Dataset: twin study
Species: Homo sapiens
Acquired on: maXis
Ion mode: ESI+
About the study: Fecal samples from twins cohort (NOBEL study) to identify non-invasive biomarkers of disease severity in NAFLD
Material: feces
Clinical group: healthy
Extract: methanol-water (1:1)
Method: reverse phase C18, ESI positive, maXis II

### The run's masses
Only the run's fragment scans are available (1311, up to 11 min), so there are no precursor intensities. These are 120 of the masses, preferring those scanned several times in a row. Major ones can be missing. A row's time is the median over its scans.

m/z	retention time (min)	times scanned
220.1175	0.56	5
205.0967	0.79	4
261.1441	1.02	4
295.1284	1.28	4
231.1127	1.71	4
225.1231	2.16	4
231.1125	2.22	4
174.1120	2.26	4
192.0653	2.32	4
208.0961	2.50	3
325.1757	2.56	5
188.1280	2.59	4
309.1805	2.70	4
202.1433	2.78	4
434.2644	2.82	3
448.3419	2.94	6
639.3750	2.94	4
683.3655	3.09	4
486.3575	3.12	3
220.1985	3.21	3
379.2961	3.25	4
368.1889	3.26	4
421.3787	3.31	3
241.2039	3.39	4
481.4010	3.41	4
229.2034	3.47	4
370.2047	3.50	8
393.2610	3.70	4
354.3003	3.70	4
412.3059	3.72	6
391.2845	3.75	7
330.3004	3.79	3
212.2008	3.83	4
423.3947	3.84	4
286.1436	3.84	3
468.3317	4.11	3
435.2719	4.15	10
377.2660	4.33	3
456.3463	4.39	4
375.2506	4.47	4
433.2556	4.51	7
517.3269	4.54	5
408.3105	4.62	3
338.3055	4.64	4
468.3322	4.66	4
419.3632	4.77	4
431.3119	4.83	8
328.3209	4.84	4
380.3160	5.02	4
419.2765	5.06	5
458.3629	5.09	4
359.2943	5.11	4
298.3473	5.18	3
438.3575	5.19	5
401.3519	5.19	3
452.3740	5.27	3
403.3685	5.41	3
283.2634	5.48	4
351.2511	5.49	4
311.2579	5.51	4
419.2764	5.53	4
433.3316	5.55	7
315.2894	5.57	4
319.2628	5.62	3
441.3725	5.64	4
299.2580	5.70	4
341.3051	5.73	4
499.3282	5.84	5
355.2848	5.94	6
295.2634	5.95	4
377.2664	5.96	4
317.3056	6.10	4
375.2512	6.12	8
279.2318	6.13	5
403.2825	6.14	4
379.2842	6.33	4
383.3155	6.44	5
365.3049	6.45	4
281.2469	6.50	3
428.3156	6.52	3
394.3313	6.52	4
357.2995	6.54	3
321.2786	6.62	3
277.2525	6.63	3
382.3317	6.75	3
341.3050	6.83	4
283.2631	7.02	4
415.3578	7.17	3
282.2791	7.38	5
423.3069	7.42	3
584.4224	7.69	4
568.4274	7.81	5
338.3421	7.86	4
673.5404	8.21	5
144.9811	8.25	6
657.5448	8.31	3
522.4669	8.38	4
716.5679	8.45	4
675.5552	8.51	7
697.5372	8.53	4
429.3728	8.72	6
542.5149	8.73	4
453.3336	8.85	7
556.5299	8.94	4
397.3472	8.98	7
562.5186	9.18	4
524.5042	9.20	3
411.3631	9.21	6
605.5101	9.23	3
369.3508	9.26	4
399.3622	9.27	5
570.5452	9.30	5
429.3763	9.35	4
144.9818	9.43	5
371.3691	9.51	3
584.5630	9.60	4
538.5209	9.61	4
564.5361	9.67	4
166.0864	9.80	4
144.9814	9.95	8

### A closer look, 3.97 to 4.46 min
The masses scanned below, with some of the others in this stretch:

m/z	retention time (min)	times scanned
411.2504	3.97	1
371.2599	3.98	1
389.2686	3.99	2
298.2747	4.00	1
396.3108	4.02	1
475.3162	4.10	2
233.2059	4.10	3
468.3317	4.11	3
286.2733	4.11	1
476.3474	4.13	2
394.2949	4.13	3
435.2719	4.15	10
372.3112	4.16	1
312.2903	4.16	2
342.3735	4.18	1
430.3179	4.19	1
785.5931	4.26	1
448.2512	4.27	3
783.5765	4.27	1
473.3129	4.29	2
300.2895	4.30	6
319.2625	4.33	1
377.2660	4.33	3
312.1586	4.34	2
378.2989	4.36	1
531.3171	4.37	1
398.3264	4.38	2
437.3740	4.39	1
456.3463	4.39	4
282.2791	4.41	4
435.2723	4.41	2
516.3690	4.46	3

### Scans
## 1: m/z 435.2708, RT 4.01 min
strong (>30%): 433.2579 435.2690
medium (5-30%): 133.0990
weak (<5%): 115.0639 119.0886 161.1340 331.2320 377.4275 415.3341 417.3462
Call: Tentative composition C23H40NaO6+. This scan alone may not settle the call.

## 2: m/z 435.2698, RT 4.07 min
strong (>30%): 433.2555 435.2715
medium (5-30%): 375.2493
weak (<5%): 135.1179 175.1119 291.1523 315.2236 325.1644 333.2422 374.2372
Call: Tentative composition C23H40NaO6+. This scan alone may not settle the call.

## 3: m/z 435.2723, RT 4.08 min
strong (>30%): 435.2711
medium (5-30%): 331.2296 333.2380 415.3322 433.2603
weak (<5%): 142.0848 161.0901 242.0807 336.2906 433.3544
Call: Tentative composition C23H40NaO6+. This scan alone may not settle the call.

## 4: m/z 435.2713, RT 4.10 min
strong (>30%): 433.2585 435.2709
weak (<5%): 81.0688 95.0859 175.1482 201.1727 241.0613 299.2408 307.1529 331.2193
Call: Tentative composition C23H40NaO6+. This scan alone may not settle the call.

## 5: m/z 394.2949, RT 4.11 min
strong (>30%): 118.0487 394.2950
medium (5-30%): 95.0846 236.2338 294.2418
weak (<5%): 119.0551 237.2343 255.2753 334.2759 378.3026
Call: Tentative composition C23H40NO4+. This scan alone may not settle the call.
Annotated peaks: 95.0846 = C7H11+ | 118.0487 = C4H8NO3+ | 294.2418 = C18H32NO2+ (C5H8O2 lost) | 394.2950 = C23H40NO4+ (precursor)

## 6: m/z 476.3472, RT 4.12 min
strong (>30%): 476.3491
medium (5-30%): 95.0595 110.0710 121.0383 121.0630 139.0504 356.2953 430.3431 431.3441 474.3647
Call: Small ions: 95.0595 C5H7N2+. Formula: undetermined. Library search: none.

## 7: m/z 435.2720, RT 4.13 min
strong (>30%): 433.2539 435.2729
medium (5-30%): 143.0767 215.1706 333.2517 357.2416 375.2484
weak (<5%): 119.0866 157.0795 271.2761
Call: Tentative composition C23H40NaO6+. This scan alone may not settle the call.

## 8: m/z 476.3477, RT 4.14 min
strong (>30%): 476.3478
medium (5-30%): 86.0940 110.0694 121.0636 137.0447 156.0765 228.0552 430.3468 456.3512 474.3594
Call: Formula: undetermined. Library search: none.

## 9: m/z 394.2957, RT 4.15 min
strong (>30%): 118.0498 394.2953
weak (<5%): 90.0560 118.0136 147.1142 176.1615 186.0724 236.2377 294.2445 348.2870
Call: Tentative composition C23H40NO4+.
Annotated peaks: 118.0136 = C3H4NO4+ | 118.0498 = C4H8NO3+ | 236.2377 = C16H30N+ (C7H10O4 lost) | 348.2870 = C22H38NO2+ (CH2O2 lost) | 394.2953 = C23H40NO4+ (precursor)

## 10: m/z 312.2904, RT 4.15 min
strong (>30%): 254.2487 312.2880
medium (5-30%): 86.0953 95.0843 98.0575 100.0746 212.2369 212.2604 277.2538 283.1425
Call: Tentative composition C19H38NO2+.

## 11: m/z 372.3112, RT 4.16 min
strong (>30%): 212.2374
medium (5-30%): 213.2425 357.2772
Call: Tentative composition C21H42NO4+.
Annotated peaks: 212.2374 = C14H30N+ (C7H12O4 lost)

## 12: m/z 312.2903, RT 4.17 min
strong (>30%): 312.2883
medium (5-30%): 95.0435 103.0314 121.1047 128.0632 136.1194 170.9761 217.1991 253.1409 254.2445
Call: Tentative composition C19H38NO2+. This scan alone may not settle the call.

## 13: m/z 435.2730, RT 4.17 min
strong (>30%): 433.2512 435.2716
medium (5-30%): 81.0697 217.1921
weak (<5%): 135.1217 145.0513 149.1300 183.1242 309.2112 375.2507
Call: Tentative composition C23H40NaO6+. This scan alone may not settle the call.

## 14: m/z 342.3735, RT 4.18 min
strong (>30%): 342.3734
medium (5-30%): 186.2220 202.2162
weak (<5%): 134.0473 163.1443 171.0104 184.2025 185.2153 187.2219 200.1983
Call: Tentative composition C22H48NO+.

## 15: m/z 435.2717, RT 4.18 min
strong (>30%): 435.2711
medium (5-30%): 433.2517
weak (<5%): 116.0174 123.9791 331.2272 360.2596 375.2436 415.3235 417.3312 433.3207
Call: Tentative composition C23H40NaO6+. This scan alone may not settle the call.

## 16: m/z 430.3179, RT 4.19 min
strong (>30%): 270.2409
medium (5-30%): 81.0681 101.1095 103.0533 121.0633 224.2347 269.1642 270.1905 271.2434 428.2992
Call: Tentative composition C23H44NO6+. This ion alone may not settle the call.
Annotated peaks: 103.0533 = C8H7+ | 121.0633 = C8H9O+ | 224.2347 = C15H30N+ | 270.2409 = C16H32NO2+ (C7H12O4 lost)

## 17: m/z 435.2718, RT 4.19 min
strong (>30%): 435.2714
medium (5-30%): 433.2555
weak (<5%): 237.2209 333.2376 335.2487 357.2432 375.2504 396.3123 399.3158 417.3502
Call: Tentative composition C23H40NaO6+.

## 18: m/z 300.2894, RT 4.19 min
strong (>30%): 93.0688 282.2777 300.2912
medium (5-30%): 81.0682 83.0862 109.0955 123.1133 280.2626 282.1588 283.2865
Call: The ion is C18H38NO2+.
Annotated peaks: 83.0862 = C6H11+ | 93.0688 = C7H9+ | 282.2777 = C18H36NO+ (H2O lost) | 300.2912 = C18H38NO2+ (precursor)

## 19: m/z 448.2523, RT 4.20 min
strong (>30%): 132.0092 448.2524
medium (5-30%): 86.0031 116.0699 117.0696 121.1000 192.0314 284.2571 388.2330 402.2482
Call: Small ions: 117.0696 C9H9+, 116.0699 C5H10NO2+. Formula: undetermined. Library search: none.

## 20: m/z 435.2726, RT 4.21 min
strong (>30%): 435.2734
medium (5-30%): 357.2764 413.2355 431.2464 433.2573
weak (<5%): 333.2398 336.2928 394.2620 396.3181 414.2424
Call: Tentative composition C23H40NaO6+. This scan alone may not settle the call.

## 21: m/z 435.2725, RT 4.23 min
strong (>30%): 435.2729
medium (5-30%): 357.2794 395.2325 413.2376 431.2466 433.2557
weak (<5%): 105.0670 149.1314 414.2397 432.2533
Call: Tentative composition C23H40NaO6+. This scan alone may not settle the call.

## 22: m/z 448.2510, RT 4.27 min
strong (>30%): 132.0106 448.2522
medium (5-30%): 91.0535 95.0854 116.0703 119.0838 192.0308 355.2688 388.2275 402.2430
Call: Mass differences fit CH2O2 to 402.2430, C2H4O2 to 388.2275. Formula candidates: C25H38NO4S+, score 0.64. Top candidate: [M+H]+ of C25H37NO4S. If C25H38NO4S+: fragments: 402.2430 C24H36NO2S+, 388.2275 C23H34NO2S+, 192.0308 C6H10NO4S+, 132.0106 C4H6NO2S+, 119.0838 C9H11+, 116.0703 C5H10NO2+, 95.0854 C7H11+, 91.0535 C7H7+. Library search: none.

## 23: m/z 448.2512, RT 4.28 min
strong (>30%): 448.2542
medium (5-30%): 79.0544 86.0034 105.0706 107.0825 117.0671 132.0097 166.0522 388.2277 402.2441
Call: Mass differences fit CH2O2 to 402.2441, C2H4O2 to 388.2277. Small ions: 79.0544 C6H7+. Formula: undetermined. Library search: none.

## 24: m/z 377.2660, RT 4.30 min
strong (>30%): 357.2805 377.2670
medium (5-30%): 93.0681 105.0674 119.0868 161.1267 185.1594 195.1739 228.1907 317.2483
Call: Tentative composition C23H37O4+. This scan alone may not settle the call.

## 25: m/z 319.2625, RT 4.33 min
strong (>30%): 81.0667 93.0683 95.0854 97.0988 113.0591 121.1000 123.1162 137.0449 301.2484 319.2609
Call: The ion is C21H35O2+.

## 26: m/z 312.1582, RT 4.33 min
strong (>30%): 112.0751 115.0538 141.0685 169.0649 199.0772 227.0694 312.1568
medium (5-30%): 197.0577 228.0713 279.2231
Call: Likely Piperettine, O=C(C=CC=CC=Cc1ccc2c(c1)OCO2)N1CCCCC1 (C19H21NO3, [M+H]+).
Ranked candidates for C19H21NO3 [M+H]+: Piperettine, O=C(C=CC=CC=Cc1ccc2c(c1)OCO2)N1CCCCC1 70% | something else 30%
Annotated peaks: 112.0751 = C6H10NO+ (piece *C(=O)N1CCCCC1) | 115.0538 = C9H7+ (C10H15NO3 lost) | 141.0685 = C11H9+ (C8H13NO3 lost) | 169.0649 = C12H9O+ (C7H13NO2 lost) | 197.0577 = C13H9O2+ (C6H13NO lost) | 227.0694 = C14H11O3+ (piece *C(=O)C=CC=CC=Cc1ccc2c(c1)OCO2) | 312.1568 = C19H22NO3+ (precursor)

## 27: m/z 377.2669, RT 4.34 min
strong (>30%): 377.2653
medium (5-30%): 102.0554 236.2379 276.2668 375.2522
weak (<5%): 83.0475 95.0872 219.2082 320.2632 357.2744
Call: Tentative composition C23H37O4+. This scan alone may not settle the call.

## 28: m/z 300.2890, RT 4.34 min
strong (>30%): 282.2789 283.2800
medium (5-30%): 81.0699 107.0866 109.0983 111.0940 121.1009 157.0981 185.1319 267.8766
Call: Likely formula C18H37NO2 ([M+H]+, ion C18H38NO2+).

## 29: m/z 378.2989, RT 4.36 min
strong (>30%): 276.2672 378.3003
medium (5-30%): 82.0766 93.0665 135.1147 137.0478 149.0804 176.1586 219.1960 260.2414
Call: Tentative composition C23H40NO3+.

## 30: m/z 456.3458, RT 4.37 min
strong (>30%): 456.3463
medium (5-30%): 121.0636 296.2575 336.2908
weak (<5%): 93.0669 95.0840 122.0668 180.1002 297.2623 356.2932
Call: Tentative composition C29H46NO3+. This scan alone may not settle the call.
Annotated peaks: 95.0840 = C7H11+ | 121.0636 = C8H9O+ | 180.1002 = C10H14NO2+ | 296.2575 = C18H34NO2+ (C11H12O lost) | 356.2932 = C24H38NO+ (C5H8O2 lost) | 456.3463 = C29H46NO3+ (precursor)

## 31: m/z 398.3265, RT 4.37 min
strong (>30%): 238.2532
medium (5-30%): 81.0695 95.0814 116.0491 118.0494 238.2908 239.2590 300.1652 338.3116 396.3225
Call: Tentative composition C23H44NO4+.
Annotated peaks: 81.0695 = C6H9+ | 238.2532 = C16H32N+ (C7H12O4 lost)

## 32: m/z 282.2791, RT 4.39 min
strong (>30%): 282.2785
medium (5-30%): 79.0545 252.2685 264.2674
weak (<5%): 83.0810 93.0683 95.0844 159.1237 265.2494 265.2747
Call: The ion is C18H36NO+.
Annotated peaks: 79.0545 = C6H7+ | 93.0683 = C7H9+ | 95.0844 = C7H11+ (C11H25NO lost) | 252.2685 = C17H34N+ (CH2O lost) | 264.2674 = C18H34N+ (H2O lost) | 282.2785 = C18H36NO+ (precursor)

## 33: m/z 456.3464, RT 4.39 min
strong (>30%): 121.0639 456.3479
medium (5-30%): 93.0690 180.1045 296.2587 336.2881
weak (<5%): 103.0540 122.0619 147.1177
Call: Likely formula C29H45NO3 ([M+H]+, ion C29H46NO3+).
Annotated peaks: 93.0690 = C7H9+ | 103.0540 = C8H7+ | 121.0639 = C8H9O+ | 296.2587 = C18H34NO2+ (C11H12O lost) | 336.2881 = C21H38NO2+ (C8H8O lost) | 456.3479 = C29H46NO3+ (precursor)

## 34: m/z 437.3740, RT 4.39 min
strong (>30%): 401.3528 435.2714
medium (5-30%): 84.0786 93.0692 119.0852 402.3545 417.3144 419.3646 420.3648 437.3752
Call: Mass differences fit 2 H2O to 401.3528. Small ions: 119.0852 C9H11+, 93.0692 C7H9+. Formula: undetermined. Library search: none.

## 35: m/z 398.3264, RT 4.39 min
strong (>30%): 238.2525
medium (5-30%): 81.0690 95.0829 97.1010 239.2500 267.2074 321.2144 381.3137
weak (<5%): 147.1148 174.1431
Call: Tentative composition C23H44NO4+.
Annotated peaks: 81.0690 = C6H9+ | 97.1010 = C7H13+ | 238.2525 = C16H32N+ (C7H12O4 lost)

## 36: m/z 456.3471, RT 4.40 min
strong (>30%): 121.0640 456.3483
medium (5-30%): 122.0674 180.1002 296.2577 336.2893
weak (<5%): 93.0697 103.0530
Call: Tentative composition C29H46NO3+.
Annotated peaks: 93.0697 = C7H9+ | 103.0530 = C8H7+ | 121.0640 = C8H9O+ | 180.1002 = C10H14NO2+ | 296.2577 = C18H34NO2+ (C11H12O lost) | 336.2893 = C21H38NO2+ (C8H8O lost) | 456.3483 = C29H46NO3+ (precursor)

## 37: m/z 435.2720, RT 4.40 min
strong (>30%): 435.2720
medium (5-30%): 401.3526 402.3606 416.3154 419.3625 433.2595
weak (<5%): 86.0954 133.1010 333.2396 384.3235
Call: Small ions: 133.1010 C10H13+, 86.0954 C5H12N+. Formula: undetermined. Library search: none.

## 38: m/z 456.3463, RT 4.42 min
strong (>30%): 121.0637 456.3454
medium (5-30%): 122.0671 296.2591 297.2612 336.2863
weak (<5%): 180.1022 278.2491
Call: Tentative composition C29H46NO3+.
Annotated peaks: 121.0637 = C8H9O+ | 180.1022 = C10H14NO2+ | 296.2591 = C18H34NO2+ (C11H12O lost) | 336.2863 = C21H38NO2+ (C8H8O lost) | 456.3454 = C29H46NO3+ (precursor)

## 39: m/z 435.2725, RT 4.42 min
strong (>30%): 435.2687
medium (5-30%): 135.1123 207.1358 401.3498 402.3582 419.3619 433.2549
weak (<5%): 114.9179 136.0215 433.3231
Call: Formula: undetermined. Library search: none.

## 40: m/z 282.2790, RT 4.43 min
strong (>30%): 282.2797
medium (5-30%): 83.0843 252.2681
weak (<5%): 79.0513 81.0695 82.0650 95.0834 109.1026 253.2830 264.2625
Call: The ion is C18H36NO+.

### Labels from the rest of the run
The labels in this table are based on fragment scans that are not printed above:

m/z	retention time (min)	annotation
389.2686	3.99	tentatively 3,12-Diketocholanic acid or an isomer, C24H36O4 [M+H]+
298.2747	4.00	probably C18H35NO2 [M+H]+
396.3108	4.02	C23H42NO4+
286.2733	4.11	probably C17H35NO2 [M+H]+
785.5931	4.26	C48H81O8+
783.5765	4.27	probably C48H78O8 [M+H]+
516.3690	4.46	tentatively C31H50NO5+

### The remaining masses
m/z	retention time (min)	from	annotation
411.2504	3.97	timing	probably [M+Na]+ of the molecule that gives 389.2686 (tentatively 3,12-Diketocholanic acid or an isomer)
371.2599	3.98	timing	probably [M+H-H2O]+ of the molecule that gives 389.2686 (tentatively 3,12-Diketocholanic acid or an isomer)
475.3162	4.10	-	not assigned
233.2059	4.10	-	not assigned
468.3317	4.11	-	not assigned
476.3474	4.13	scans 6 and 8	not assigned
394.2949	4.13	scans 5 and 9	tentatively C23H40NO4+
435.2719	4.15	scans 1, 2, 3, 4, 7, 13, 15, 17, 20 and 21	tentatively C23H40NaO6+
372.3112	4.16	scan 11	tentatively C21H42NO4+
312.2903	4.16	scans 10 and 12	tentatively C19H38NO2+
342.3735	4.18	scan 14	tentatively C22H48NO+
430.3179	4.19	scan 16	tentatively C23H44NO6+
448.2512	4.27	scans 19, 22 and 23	not assigned
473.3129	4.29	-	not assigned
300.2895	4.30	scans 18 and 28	probably C18H37NO2 [M+H]+
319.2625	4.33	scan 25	probably C21H35O2+
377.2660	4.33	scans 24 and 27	tentatively C23H37O4+
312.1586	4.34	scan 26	likely Piperettine, C19H21NO3 [M+H]+
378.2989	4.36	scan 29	tentatively C23H40NO3+
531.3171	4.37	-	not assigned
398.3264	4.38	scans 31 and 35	tentatively C23H44NO4+
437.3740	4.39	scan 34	not assigned
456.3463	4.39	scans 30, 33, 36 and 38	probably C29H45NO3 [M+H]+
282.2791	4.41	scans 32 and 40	C18H36NO+
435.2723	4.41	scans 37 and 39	not assigned

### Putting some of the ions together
- At 3.99 min, 3 masses probably come from one molecule, tentatively 3,12-Diketocholanic acid or an isomer (C24H36O4): 389.2686 [M+H]+, 411.2504 [M+Na]+ and 371.2599 [M+H-H2O]+.